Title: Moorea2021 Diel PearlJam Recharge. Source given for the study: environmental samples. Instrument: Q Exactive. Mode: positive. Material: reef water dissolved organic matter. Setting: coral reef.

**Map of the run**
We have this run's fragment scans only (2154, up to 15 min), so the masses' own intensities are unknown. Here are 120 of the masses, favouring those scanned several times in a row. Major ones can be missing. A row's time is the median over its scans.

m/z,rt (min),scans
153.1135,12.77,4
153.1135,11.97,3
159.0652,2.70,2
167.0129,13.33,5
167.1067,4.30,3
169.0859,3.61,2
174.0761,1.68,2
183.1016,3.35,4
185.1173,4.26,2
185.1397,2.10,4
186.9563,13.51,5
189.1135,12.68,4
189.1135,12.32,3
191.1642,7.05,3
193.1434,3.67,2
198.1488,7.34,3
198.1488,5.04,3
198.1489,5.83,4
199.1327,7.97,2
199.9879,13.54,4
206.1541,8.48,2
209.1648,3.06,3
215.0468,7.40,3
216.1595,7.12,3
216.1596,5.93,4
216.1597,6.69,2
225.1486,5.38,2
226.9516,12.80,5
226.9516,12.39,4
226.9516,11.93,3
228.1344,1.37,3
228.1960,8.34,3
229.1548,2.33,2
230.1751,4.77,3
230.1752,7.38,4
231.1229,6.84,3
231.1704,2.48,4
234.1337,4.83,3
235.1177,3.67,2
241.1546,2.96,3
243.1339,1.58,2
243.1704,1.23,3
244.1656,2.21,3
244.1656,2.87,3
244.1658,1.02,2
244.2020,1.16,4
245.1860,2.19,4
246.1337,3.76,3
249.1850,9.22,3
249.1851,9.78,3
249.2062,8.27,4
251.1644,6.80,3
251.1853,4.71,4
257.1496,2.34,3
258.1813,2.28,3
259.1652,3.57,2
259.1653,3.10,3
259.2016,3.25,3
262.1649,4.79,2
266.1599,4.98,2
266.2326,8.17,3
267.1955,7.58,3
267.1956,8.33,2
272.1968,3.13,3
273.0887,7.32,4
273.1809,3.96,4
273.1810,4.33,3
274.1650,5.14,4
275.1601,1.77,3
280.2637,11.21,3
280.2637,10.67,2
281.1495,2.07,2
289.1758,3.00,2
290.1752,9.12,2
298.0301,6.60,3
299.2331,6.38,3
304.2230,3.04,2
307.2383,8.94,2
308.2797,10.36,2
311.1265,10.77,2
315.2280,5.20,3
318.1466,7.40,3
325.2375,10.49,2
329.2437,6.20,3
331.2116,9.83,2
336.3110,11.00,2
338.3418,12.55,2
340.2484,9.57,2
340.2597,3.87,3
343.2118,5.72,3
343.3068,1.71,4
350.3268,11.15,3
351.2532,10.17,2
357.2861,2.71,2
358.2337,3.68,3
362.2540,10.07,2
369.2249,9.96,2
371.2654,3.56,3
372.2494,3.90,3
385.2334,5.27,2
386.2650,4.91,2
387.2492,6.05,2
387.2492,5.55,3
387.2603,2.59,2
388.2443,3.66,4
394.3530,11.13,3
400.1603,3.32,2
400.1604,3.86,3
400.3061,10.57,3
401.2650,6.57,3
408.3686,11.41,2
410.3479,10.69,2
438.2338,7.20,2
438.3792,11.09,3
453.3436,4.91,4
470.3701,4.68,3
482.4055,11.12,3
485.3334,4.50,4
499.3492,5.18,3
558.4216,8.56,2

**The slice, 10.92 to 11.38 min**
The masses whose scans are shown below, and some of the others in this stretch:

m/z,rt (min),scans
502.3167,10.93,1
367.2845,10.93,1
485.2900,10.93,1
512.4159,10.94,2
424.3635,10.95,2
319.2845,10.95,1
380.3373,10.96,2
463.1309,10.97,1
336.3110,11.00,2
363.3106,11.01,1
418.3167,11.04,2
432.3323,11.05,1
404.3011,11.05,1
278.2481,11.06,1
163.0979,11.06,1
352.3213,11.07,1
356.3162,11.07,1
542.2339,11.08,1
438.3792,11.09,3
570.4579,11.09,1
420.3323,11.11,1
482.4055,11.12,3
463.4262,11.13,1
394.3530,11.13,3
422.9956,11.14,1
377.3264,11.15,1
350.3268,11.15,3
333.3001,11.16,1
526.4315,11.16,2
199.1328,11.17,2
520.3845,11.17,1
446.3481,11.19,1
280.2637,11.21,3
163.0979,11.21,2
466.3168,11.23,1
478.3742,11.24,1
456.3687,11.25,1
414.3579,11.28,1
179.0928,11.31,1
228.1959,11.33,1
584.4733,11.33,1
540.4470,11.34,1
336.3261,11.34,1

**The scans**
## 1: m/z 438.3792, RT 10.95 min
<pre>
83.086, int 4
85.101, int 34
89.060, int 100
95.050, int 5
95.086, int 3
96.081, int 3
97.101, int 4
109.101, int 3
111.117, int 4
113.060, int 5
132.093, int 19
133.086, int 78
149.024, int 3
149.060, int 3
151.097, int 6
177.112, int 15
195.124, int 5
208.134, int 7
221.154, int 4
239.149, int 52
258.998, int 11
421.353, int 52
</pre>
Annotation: C23H52NO6+; most likely C23H48O6 as [M+NH4]+. No structure assigned. Confidence 0.96. Likely class: Organooxygen compounds.
Assigned peaks: m/z 85.101 C6H13+ | m/z 95.050 C6H7O+ | m/z 97.101 C7H13+ | m/z 113.060 C6H9O2+ | m/z 132.093 C10H12+• | m/z 151.097 C6H15O4+ | m/z 195.124 C8H19O5+ | m/z 239.149 C10H23O6+ | m/z 421.353 C23H49O6+

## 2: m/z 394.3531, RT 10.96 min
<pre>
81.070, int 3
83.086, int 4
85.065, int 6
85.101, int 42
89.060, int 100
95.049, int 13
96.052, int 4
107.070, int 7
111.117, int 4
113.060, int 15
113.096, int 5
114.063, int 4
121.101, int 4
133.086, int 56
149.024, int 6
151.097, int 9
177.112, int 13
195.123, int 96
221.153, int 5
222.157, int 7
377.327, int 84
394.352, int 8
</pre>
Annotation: C21H48NO5+; most likely C21H44O5 as [M+NH4]+. No structure assigned. Confidence 0.96. Likely class: Organooxygen compounds.
Assigned peaks: m/z 85.065 C5H9O+ | m/z 85.101 C6H13+ | m/z 95.049 C6H7O+ | m/z 107.070 C4H11O3+ | m/z 113.060 C6H9O2+ | m/z 113.096 C7H13O+ | m/z 151.097 C6H15O4+ | m/z 195.123 C8H19O5+ | m/z 377.327 C21H45O5+ | m/z 394.352 C21H48NO5+ precursor
Possible structures for C21H44O5 [M+NH4]+ (probability): 0.39 2-[2-[2-(2-tridecoxyethoxy)ethoxy]ethoxy]ethanol, CCCCCCCCCCCCCOCCOCCOCCOCCO | 0.11 2-[2-[2-[2-(11-methyldodecoxy)ethoxy]ethoxy]ethoxy]ethanol, CC(C)CCCCCCCCCCOCCOCCOCCOCCO | 0.03 CCCCCCCCCC(C)CCOCCOCCOCCOCCO (in silico) | 0.47 other

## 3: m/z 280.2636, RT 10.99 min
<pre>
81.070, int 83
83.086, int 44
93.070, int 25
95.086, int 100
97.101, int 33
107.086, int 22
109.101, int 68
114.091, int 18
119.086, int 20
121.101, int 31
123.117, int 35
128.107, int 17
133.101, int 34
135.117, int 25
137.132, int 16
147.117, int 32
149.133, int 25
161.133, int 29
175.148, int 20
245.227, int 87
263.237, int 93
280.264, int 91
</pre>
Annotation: Ion formula C18H34NO+; adduct and structure open. Confidence 0.99. Likely class: Fatty Acyls.
Assigned peaks: m/z 81.070 C6H9+ | m/z 83.086 C6H11+ | m/z 93.070 C7H9+ | m/z 95.086 C7H11+ | m/z 97.101 C7H13+ | m/z 107.086 C8H11+ | m/z 109.101 C8H13+ | m/z 114.091 C6H12NO+ | m/z 119.086 C9H11+ | m/z 121.101 C9H13+ | m/z 123.117 C9H15+ | m/z 128.107 C7H14NO+ | m/z 133.101 C10H13+ | m/z 135.117 C10H15+ | m/z 137.132 C10H17+ | m/z 147.117 C11H15+ | m/z 149.133 C11H17+ | m/z 245.227 C18H29+ | m/z 263.237 C18H31O+ | m/z 280.264 C18H34NO+ precursor

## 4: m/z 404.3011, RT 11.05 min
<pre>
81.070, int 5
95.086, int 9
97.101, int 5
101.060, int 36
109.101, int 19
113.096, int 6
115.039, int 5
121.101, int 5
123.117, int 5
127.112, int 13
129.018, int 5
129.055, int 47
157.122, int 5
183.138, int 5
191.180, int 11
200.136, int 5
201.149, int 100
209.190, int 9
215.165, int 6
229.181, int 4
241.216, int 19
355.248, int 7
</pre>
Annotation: C21H42NO6+; most likely C21H38O6 as [M+NH4]+. No structure assigned. Confidence 0.90.
Assigned peaks: m/z 81.070 C6H9+ | m/z 95.086 C7H11+ | m/z 97.101 C7H13+ | m/z 101.060 C5H9O2+ | m/z 109.101 C8H13+ | m/z 113.096 C7H13O+ | m/z 115.039 C5H7O3+ | m/z 121.101 C9H13+ | m/z 123.117 C9H15+ | m/z 127.112 C8H15O+ | m/z 129.018 C5H5O4+ | m/z 129.055 C6H9O3+ | m/z 157.122 C9H17O2+ | m/z 183.138 C11H19O2+ | m/z 191.180 C14H23+ | m/z 201.149 C11H21O3+ | m/z 209.190 C14H25O+ | m/z 215.165 C12H23O3+ | m/z 229.181 C13H25O3+ | m/z 241.216 C15H29O2+ | m/z 355.248 C20H35O5+

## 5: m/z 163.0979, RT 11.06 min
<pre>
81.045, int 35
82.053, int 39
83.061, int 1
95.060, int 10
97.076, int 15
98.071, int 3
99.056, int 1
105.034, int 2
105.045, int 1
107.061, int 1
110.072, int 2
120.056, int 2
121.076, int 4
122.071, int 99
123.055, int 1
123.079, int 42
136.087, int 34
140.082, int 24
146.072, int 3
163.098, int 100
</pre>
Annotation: Ion formula C8H11N4+; adduct and structure open. Confidence 1.00.
Assigned peaks: m/z 81.045 C4H5N2+ | m/z 95.060 C5H7N2+ | m/z 97.076 C5H9N2+ | m/z 121.076 C7H9N2+ | m/z 122.071 C6H8N3+ | m/z 123.079 C6H9N3+• | m/z 136.087 C7H10N3+ | m/z 163.098 C8H11N4+ precursor

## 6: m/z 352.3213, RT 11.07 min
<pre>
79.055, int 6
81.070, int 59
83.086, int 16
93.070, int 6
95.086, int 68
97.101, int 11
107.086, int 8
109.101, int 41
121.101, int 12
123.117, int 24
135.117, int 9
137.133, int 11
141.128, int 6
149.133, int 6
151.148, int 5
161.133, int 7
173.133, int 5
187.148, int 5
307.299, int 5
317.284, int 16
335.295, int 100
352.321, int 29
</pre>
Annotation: A weak lead: FA 22:3, C22H38O2, [M+NH4]+. Confidence 0.55.
Assigned peaks: m/z 79.055 C6H7+ | m/z 81.070 C6H9+ | m/z 83.086 C6H11+ | m/z 93.070 C7H9+ | m/z 95.086 C7H11+ | m/z 97.101 C7H13+ | m/z 107.086 C8H11+ | m/z 109.101 C8H13+ | m/z 121.101 C9H13+ | m/z 123.117 C9H15+ | m/z 135.117 C10H15+ | m/z 137.133 C10H17+ | m/z 141.128 C9H17O+ | m/z 149.133 C11H17+ | m/z 151.148 C11H19+ | m/z 161.133 C12H17+ | m/z 173.133 C13H17+ | m/z 187.148 C14H19+ | m/z 307.299 C21H39O+ | m/z 317.284 C22H37O+ | m/z 335.295 C22H39O2+ | m/z 352.321 C22H42NO2+ precursor

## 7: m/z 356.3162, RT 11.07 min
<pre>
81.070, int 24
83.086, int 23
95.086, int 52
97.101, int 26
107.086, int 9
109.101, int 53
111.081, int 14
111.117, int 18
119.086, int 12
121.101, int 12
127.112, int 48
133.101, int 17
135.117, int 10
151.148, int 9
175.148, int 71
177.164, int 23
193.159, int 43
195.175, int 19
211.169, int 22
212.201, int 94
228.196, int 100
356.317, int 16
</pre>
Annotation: Ion formula C21H42NO3+; adduct and structure open. Confidence 0.94.
Assigned peaks: m/z 81.070 C6H9+ | m/z 83.086 C6H11+ | m/z 95.086 C7H11+ | m/z 97.101 C7H13+ | m/z 107.086 C8H11+ | m/z 109.101 C8H13+ | m/z 111.081 C7H11O+ | m/z 111.117 C8H15+ | m/z 119.086 C9H11+ | m/z 121.101 C9H13+ | m/z 127.112 C8H15O+ | m/z 133.101 C10H13+ | m/z 135.117 C10H15+ | m/z 151.148 C11H19+ | m/z 175.148 C13H19+ | m/z 177.164 C13H21+ | m/z 193.159 C13H21O+ | m/z 195.175 C13H23O+ | m/z 211.169 C13H23O2+ | m/z 212.201 C13H26NO+ | m/z 228.196 C13H26NO2+ | m/z 356.317 C21H42NO3+ precursor

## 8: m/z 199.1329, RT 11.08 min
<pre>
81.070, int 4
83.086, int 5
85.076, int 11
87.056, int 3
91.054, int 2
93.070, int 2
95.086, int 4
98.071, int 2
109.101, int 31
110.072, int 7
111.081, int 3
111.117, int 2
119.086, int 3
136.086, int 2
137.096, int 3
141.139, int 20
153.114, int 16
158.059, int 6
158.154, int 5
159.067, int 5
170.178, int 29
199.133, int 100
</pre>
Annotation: Best ion formula, uncertain: C11H19O3+.

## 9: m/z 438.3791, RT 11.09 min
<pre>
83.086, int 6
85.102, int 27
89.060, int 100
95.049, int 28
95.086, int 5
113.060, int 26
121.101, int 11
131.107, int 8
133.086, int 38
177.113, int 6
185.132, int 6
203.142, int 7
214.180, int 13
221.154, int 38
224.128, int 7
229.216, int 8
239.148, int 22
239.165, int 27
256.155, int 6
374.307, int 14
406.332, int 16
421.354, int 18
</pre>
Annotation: [M+NH4]+ of C23H48O6; a weak lead is 2-[2-[2-[2-(2-tridecoxyethoxy)ethoxy]ethoxy]ethoxy]ethanol, CCCCCCCCCCCCCOCCOCCOCCOCCOCCO or something close to it. Confidence 0.50. Likely class: Organooxygen compounds.
Assigned peaks: m/z 83.086 C6H11+ | m/z 85.102 C6H13+ | m/z 95.049 C6H7O+ | m/z 95.086 C7H11+ | m/z 113.060 C6H9O2+ | m/z 121.101 C9H13+ | m/z 131.107 C7H15O2+ | m/z 185.132 C14H17+ | m/z 203.142 C14H19O+ | m/z 214.180 C12H24NO2+ | m/z 221.154 C14H21O2+ | m/z 229.216 C14H29O2+ | m/z 239.165 C14H23O3+ | m/z 421.354 C23H49O6+
Possible structures for C23H48O6 [M+NH4]+ (probability): 0.14 2-[2-[2-[2-(2-tridecoxyethoxy)ethoxy]ethoxy]ethoxy]ethanol, CCCCCCCCCCCCCOCCOCCOCCOCCOCCO | 0.86 other

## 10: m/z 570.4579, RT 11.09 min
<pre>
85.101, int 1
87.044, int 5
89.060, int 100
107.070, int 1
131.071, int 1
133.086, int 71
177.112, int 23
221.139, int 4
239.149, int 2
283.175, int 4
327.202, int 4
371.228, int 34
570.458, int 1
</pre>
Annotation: C29H64NO9+; most likely C29H60O9 as [M+NH4]+. No structure assigned. Confidence 0.96. Likely class: Organooxygen compounds.
Assigned peaks: m/z 87.044 C4H7O2+ | m/z 89.060 C4H9O2+ | m/z 133.086 C6H13O3+ | m/z 177.112 C8H17O4+ | m/z 221.139 C10H21O5+ | m/z 283.175 C12H27O7+ | m/z 371.228 C16H35O9+ | m/z 570.458 C29H64NO9+ precursor
Possible structures for C29H60O9 [M+NH4]+ (probability): 0.26 CCCCCCCCCCCC(C)OCCOCCOCCOCCOCCOCCOCCOCCO | 0.14 CCCCCCCCCCCCCOCCOCCOCCOCCOCCOCCOCCOCCO | 0.04 CCCCCCCCCCC(CC)OCCOCCOCCOCCOCCOCCOCCOCCO (in silico) | 0.03 CCCCCCC(CCCCCC)OCCOCCOCCOCCOCCOCCOCCOCCO (in silico) | 0.53 other

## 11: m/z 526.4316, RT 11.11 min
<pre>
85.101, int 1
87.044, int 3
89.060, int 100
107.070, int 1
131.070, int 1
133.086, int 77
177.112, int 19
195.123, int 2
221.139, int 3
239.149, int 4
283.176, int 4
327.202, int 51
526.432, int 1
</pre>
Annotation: C27H60NO8+; most likely C27H56O8 as [M+NH4]+. No structure assigned. Confidence 0.99. Likely class: Organooxygen compounds.
Assigned peaks: m/z 283.176 C12H27O7+ | m/z 327.202 C14H31O8+ | m/z 526.432 C27H60NO8+ precursor
Possible structures for C27H56O8 [M+NH4]+ (probability): 0.19 CCCCCCCCCCCCCOCCOCCOCCOCCOCCOCCOCCO | 0.10 CCCCCCCCCCCC(C)OCCOCCOCCOCCOCCOCCOCCO (in silico) | 0.71 other

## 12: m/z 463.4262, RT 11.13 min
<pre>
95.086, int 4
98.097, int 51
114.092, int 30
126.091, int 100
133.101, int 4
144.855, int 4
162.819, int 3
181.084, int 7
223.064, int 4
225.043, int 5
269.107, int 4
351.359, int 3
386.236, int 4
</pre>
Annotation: Ranked ion formulas (unconfirmed): C29H55N2O2+, score 0.87. If right, neutral C29H54N2O2, [M+H]+. Under C29H55N2O2+: fragment formulas: 126.091 C7H12NO+, 114.092 C6H12NO+, 98.097 C6H12N+. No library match.

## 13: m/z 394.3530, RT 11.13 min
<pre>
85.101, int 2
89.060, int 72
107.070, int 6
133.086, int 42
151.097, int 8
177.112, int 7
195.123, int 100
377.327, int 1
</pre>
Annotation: C21H48NO5+; most likely C21H44O5 as [M+NH4]+. No structure assigned. Confidence 0.98. Likely class: Organooxygen compounds.
Assigned peaks: m/z 107.070 C4H11O3+ | m/z 151.097 C6H15O4+ | m/z 195.123 C8H19O5+
Possible structures for C21H44O5 [M+NH4]+ (probability): 0.13 2-[2-[2-(2-tridecoxyethoxy)ethoxy]ethoxy]ethanol, CCCCCCCCCCCCCOCCOCCOCCOCCO | 0.06 2-[2-[2-(2-tridecan-7-yloxyethoxy)ethoxy]ethoxy]ethanol, CCCCCCC(CCCCCC)OCCOCCOCCOCCO | 0.04 CCCCCCCCCCCC(C)OCCOCCOCCOCCO (in silico) | 0.77 other

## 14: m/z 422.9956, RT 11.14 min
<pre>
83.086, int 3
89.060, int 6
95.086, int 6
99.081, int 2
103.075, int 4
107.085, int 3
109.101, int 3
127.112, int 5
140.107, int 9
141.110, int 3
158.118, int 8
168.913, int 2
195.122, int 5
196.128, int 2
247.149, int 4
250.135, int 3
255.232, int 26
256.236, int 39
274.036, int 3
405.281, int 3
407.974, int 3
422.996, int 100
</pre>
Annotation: Fragments with one fitting formula: 158.118 C8H16NO2+, 140.107 C8H14NO+, 127.112 C8H15O+, 109.101 C8H13+, 107.085 C8H11+, 103.075 C5H11O2+, 99.081 C6H11O+, 95.086 C7H11+, 89.060 C4H9O2+, 83.086 C6H11+. No formula scored well. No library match.

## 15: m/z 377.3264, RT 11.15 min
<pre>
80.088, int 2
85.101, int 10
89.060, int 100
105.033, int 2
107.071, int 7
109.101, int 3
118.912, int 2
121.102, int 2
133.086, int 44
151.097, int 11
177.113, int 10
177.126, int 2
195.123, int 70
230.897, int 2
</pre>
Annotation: Comes out with scan 2, and the two masses fit one molecule, C21H44O5, as [M+NH4]+ there and [M+H]+ here. So this ion is probably C21H45O5+.
Assigned peaks: m/z 85.101 C6H13+ | m/z 107.071 C4H11O3+ | m/z 151.097 C6H15O4+ | m/z 195.123 C8H19O5+
Possible structures for C21H44O5 [M+H]+ (probability): 0.46 2-[2-[2-(2-tridecoxyethoxy)ethoxy]ethoxy]ethanol, CCCCCCCCCCCCCOCCOCCOCCOCCO | 0.03 2-[2-[2-[2-(11-methyldodecoxy)ethoxy]ethoxy]ethoxy]ethanol, CC(C)CCCCCCCCCCOCCOCCOCCOCCO | 0.51 other

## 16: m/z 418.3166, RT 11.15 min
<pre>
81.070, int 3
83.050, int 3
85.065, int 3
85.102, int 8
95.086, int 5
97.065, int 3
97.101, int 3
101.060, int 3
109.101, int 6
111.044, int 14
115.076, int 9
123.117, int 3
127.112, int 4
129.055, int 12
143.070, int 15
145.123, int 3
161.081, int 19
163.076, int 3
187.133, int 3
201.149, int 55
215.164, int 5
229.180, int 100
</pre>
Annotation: Ion formula C22H44NO6+; adduct and structure open. Confidence 0.98. Likely class: Fatty Acyls.
Assigned peaks: m/z 85.102 C6H13+ | m/z 95.086 C7H11+ | m/z 109.101 C8H13+ | m/z 111.044 C6H7O2+ | m/z 115.076 C6H11O2+ | m/z 127.112 C8H15O+ | m/z 129.055 C6H9O3+ | m/z 143.070 C7H11O3+ | m/z 161.081 C7H13O4+ | m/z 201.149 C11H21O3+ | m/z 215.164 C12H23O3+ | m/z 229.180 C13H25O3+

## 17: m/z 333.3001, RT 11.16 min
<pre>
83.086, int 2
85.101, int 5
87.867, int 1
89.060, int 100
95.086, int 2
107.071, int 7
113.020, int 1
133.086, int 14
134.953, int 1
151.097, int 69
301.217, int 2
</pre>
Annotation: [M+H]+ of C19H40O4; a weak lead is 2-[2-(2-tridecoxyethoxy)ethoxy]ethanol, CCCCCCCCCCCCCOCCOCCOCCO or something close to it. Confidence 0.61. Likely class: Organooxygen compounds.
Assigned peaks: m/z 85.101 C6H13+ | m/z 107.071 C4H11O3+ | m/z 151.097 C6H15O4+

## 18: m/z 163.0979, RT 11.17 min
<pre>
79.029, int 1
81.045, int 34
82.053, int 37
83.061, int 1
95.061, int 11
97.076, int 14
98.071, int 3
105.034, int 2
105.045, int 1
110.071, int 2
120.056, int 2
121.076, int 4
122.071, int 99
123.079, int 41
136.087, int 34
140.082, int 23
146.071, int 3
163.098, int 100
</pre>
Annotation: Ion formula C8H11N4+; adduct and structure open. Confidence 1.00.
Assigned peaks: m/z 81.045 C4H5N2+ | m/z 95.061 C5H7N2+ | m/z 97.076 C5H9N2+ | m/z 121.076 C7H9N2+ | m/z 122.071 C6H8N3+ | m/z 123.079 C6H9N3+• | m/z 136.087 C7H10N3+ | m/z 163.098 C8H11N4+ precursor

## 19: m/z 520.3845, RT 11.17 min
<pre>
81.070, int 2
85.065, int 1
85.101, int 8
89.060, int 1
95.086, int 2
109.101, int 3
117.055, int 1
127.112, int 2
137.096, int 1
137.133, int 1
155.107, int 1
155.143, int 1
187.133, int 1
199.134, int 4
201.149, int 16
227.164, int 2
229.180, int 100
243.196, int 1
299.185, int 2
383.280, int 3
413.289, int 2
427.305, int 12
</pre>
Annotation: C27H54NO8+; most likely C27H50O8 as [M+NH4]+. No structure assigned. Confidence 0.85.
Assigned peaks: m/z 85.101 C6H13+ | m/z 201.149 C11H21O3+ | m/z 229.180 C13H25O3+ | m/z 427.305 C24H43O6+

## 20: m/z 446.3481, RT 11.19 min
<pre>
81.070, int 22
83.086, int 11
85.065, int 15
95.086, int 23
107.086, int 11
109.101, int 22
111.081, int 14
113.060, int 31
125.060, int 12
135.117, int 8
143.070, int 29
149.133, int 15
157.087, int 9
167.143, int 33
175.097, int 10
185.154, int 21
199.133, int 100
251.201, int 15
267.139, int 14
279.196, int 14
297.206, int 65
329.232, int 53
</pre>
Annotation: C24H48NO6+; most likely C24H44O6 as [M+NH4]+. No structure assigned. Confidence 0.80.
Assigned peaks: m/z 81.070 C6H9+ | m/z 83.086 C6H11+ | m/z 85.065 C5H9O+ | m/z 95.086 C7H11+ | m/z 107.086 C8H11+ | m/z 109.101 C8H13+ | m/z 111.081 C7H11O+ | m/z 113.060 C6H9O2+ | m/z 125.060 C7H9O2+ | m/z 135.117 C10H15+ | m/z 143.070 C7H11O3+ | m/z 149.133 C11H17+ | m/z 157.087 C8H13O3+ | m/z 167.143 C11H19O+ | m/z 175.097 C8H15O4+ | m/z 185.154 C11H21O2+ | m/z 199.133 C11H19O3+ | m/z 329.232 C18H33O5+

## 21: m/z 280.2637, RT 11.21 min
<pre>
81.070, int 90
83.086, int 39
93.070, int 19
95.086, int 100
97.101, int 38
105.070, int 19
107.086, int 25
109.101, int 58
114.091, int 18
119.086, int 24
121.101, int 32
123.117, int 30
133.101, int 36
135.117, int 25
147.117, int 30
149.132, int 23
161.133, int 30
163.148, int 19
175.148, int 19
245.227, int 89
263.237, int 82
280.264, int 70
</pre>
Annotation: Ion formula C18H34NO+; adduct and structure open. Confidence 0.99. Likely class: Fatty Acyls.
Assigned peaks: m/z 81.070 C6H9+ | m/z 83.086 C6H11+ | m/z 93.070 C7H9+ | m/z 95.086 C7H11+ | m/z 97.101 C7H13+ | m/z 105.070 C8H9+ | m/z 107.086 C8H11+ | m/z 109.101 C8H13+ | m/z 114.091 C6H12NO+ | m/z 119.086 C9H11+ | m/z 121.101 C9H13+ | m/z 123.117 C9H15+ | m/z 133.101 C10H13+ | m/z 135.117 C10H15+ | m/z 147.117 C11H15+ | m/z 149.132 C11H17+ | m/z 163.148 C12H19+ | m/z 245.227 C18H29+ | m/z 263.237 C18H31O+ | m/z 280.264 C18H34NO+ precursor

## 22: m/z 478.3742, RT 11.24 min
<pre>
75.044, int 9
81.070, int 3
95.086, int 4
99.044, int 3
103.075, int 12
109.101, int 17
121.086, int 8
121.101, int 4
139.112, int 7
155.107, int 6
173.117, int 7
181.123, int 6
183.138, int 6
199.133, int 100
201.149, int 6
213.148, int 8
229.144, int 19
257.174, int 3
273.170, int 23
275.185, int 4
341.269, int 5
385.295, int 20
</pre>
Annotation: C25H52NO7+; most likely C25H48O7 as [M+NH4]+. No structure assigned. Confidence 0.93.
Assigned peaks: m/z 75.044 C3H7O2+ | m/z 103.075 C5H11O2+ | m/z 109.101 C8H13+ | m/z 121.086 C5H13O3+ | m/z 139.112 C9H15O+ | m/z 155.107 C9H15O2+ | m/z 173.117 C9H17O3+ | m/z 181.123 C11H17O2+ | m/z 183.138 C11H19O2+ | m/z 199.133 C11H19O3+ | m/z 201.149 C11H21O3+ | m/z 213.148 C12H21O3+ | m/z 229.144 C12H21O4+ | m/z 385.295 C22H41O5+

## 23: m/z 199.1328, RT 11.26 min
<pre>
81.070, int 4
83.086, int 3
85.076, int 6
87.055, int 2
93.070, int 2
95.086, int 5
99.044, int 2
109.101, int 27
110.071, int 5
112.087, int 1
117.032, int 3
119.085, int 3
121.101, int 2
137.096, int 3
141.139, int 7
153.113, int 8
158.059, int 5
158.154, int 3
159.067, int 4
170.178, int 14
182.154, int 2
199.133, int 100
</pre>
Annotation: Best ion formula, uncertain: C11H19O3+.

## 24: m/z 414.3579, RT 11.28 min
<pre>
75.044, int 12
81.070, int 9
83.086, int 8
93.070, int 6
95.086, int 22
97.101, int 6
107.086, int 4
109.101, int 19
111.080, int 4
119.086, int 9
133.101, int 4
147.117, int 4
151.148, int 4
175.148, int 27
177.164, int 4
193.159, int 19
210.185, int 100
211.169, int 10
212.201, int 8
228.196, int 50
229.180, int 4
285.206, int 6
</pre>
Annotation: Best ion formula, uncertain: C24H48NO4+. Confidence 0.85.
Assigned peaks: m/z 75.044 C3H7O2+ | m/z 81.070 C6H9+ | m/z 83.086 C6H11+ | m/z 93.070 C7H9+ | m/z 95.086 C7H11+ | m/z 97.101 C7H13+ | m/z 107.086 C8H11+ | m/z 109.101 C8H13+ | m/z 119.086 C9H11+ | m/z 133.101 C10H13+ | m/z 147.117 C11H15+ | m/z 151.148 C11H19+ | m/z 175.148 C13H19+ | m/z 177.164 C13H21+ | m/z 193.159 C13H21O+ | m/z 210.185 C13H24NO+ | m/z 211.169 C13H23O2+ | m/z 212.201 C13H26NO+ | m/z 228.196 C13H26NO2+ | m/z 285.206 C16H29O4+

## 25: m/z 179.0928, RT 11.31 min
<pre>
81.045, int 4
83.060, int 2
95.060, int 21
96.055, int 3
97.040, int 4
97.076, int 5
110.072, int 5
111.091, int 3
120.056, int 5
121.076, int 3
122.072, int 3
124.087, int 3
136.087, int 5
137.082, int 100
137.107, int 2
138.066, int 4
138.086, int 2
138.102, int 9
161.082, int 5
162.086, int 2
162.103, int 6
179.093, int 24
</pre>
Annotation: Ion formula C8H11N4O+; adduct and structure open. Confidence 0.96.
Assigned peaks: m/z 95.060 C5H7N2+ | m/z 97.076 C5H9N2+ | m/z 110.072 C5H8N3+ | m/z 120.056 C6H6N3+ | m/z 136.087 C7H10N3+ | m/z 137.082 C6H9N4+ | m/z 161.082 C8H9N4+ | m/z 179.093 C8H11N4O+ precursor

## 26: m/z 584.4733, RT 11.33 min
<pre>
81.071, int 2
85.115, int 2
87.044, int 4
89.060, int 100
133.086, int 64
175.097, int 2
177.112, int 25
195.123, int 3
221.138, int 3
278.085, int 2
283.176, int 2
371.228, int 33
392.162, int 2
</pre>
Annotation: [M+NH4]+ of C30H62O9; a weak lead is CCCCCCCCCCCCCCOCCOCCOCCOCCOCCOCCOCCOCCO or something close to it. Confidence 0.60. Likely class: Organooxygen compounds.
Assigned peaks: m/z 89.060 C4H9O2+ | m/z 133.086 C6H13O3+ | m/z 177.112 C8H17O4+ | m/z 371.228 C16H35O9+

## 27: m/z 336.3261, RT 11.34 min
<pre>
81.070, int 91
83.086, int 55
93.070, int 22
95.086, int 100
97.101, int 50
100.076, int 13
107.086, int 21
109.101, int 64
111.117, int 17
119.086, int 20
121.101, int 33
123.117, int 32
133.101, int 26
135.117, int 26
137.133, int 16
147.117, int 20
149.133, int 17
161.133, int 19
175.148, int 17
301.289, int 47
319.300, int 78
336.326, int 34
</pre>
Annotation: C22H42NO+; most likely C22H41NO as [M+H]+. No structure assigned. Confidence 0.95.
Assigned peaks: m/z 81.070 C6H9+ | m/z 83.086 C6H11+ | m/z 93.070 C7H9+ | m/z 95.086 C7H11+ | m/z 97.101 C7H13+ | m/z 100.076 C5H10NO+ | m/z 107.086 C8H11+ | m/z 109.101 C8H13+ | m/z 111.117 C8H15+ | m/z 119.086 C9H11+ | m/z 121.101 C9H13+ | m/z 123.117 C9H15+ | m/z 133.101 C10H13+ | m/z 135.117 C10H15+ | m/z 137.133 C10H17+ | m/z 147.117 C11H15+ | m/z 149.133 C11H17+ | m/z 161.133 C12H17+ | m/z 175.148 C13H19+ | m/z 301.289 C22H37+ | m/z 319.300 C22H39O+ | m/z 336.326 C22H42NO+ precursor

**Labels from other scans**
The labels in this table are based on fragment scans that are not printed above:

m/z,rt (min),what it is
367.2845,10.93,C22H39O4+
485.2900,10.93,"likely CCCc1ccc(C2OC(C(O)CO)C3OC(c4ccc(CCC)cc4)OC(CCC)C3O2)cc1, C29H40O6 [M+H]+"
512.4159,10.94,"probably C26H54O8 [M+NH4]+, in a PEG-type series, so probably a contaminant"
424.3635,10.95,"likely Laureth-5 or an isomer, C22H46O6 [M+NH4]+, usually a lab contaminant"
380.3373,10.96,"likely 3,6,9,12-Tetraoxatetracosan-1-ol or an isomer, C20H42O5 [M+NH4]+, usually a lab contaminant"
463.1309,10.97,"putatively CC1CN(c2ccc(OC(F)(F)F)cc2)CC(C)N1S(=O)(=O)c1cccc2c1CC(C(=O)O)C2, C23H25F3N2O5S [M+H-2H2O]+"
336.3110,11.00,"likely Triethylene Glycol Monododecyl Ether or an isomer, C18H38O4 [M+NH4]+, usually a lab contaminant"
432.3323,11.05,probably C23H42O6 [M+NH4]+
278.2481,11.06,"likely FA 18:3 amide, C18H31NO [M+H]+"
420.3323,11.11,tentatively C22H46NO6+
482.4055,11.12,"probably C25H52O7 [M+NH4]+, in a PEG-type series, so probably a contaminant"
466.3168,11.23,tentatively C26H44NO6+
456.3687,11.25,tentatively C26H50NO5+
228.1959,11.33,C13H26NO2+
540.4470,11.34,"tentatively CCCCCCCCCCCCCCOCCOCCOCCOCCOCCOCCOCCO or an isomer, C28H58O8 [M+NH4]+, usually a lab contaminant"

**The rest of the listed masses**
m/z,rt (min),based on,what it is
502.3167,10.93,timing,probably [M+NH4]+ of the molecule that gives 485.2900 (C29H40O6)
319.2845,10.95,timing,"probably [M+H]+ of the molecule that gives 336.3110 (likely Triethylene Glycol Monododecyl Ether or an isomer), usually a lab contaminant"
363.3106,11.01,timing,"probably [M+H]+ of the molecule that gives 380.3373 (likely 3,6,9,12-Tetraoxatetracosan-1-ol or an isomer), usually a lab contaminant"
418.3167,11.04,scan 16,C22H44NO6+
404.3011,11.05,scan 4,probably C21H38O6 [M+NH4]+
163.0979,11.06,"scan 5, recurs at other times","C8H11N4+ (perhaps background, or a peak's tail)"
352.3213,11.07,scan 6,"tentatively FA 22:3, C22H38O2 [M+NH4]+"
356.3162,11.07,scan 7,C21H42NO3+
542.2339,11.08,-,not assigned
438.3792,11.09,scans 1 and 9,"tentatively 2-[2-[2-[2-(2-tridecoxyethoxy)ethoxy]ethoxy]ethoxy]ethanol or an isomer, C23H48O6 [M+NH4]+, usually a lab contaminant"
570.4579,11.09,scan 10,"probably C29H60O9 [M+NH4]+, in a PEG-type series, so probably a contaminant"
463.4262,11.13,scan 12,not assigned
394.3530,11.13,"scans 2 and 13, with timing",probably [M+NH4]+ of the molecule that gives 377.3264 (C21H44O5)
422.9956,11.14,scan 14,not assigned
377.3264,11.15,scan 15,probably C21H44O5 [M+H]+
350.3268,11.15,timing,"probably [M+NH4]+ of the molecule that gives 333.3001 (tentatively 2-[2-(2-tridecoxyethoxy)ethoxy]ethanol or an isomer), usually a lab contaminant"
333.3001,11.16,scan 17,"tentatively 2-[2-(2-tridecoxyethoxy)ethoxy]ethanol or an isomer, C19H40O4 [M+H]+, usually a lab contaminant"
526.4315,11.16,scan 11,"probably C27H56O8 [M+NH4]+, in a PEG-type series, so probably a contaminant"
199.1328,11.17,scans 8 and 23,tentatively C11H19O3+
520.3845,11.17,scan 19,probably C27H50O8 [M+NH4]+
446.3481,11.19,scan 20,probably C24H44O6 [M+NH4]+
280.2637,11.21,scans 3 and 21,C18H34NO+
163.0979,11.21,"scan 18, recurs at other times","C8H11N4+ (perhaps background, or a peak's tail)"
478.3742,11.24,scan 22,probably C25H48O7 [M+NH4]+
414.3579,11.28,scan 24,tentatively C24H48NO4+
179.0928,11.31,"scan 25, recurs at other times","C8H11N4O+ (perhaps background, or a peak's tail)"
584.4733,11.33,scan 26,"tentatively CCCCCCCCCCCCCCOCCOCCOCCOCCOCCOCCOCCOCCO or an isomer, C30H62O9 [M+NH4]+, usually a lab contaminant"
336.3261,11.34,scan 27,probably C22H41NO [M+H]+

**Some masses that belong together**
- At 10.93 min, 2 masses probably come from one molecule, likely CCCc1ccc(C2OC(C(O)CO)C3OC(c4ccc(CCC)cc4)OC(CCC)C3O2)cc1 (C29H40O6): 485.2900 [M+H]+ and 502.3167 [M+NH4]+.
- At 10.96 min, 2 masses probably come from one molecule, likely 3,6,9,12-Tetraoxatetracosan-1-ol or an isomer (C20H42O5), usually a lab contaminant: 380.3373 [M+NH4]+ and 363.3106 [M+H]+.
- At 11.00 min, 2 masses probably come from one molecule, likely Triethylene Glycol Monododecyl Ether or an isomer (C18H38O4), usually a lab contaminant: 336.3110 [M+NH4]+ and 319.2845 [M+H]+.
- At 11.15 min, 2 masses probably come from one molecule, C21H44O5: 377.3264 [M+H]+ and 394.3530 [M+NH4]+.
- At 11.16 min, 2 masses probably come from one molecule, tentatively 2-[2-(2-tridecoxyethoxy)ethoxy]ethanol or an isomer (C19H40O4), usually a lab contaminant: 333.3001 [M+H]+ and 350.3268 [M+NH4]+.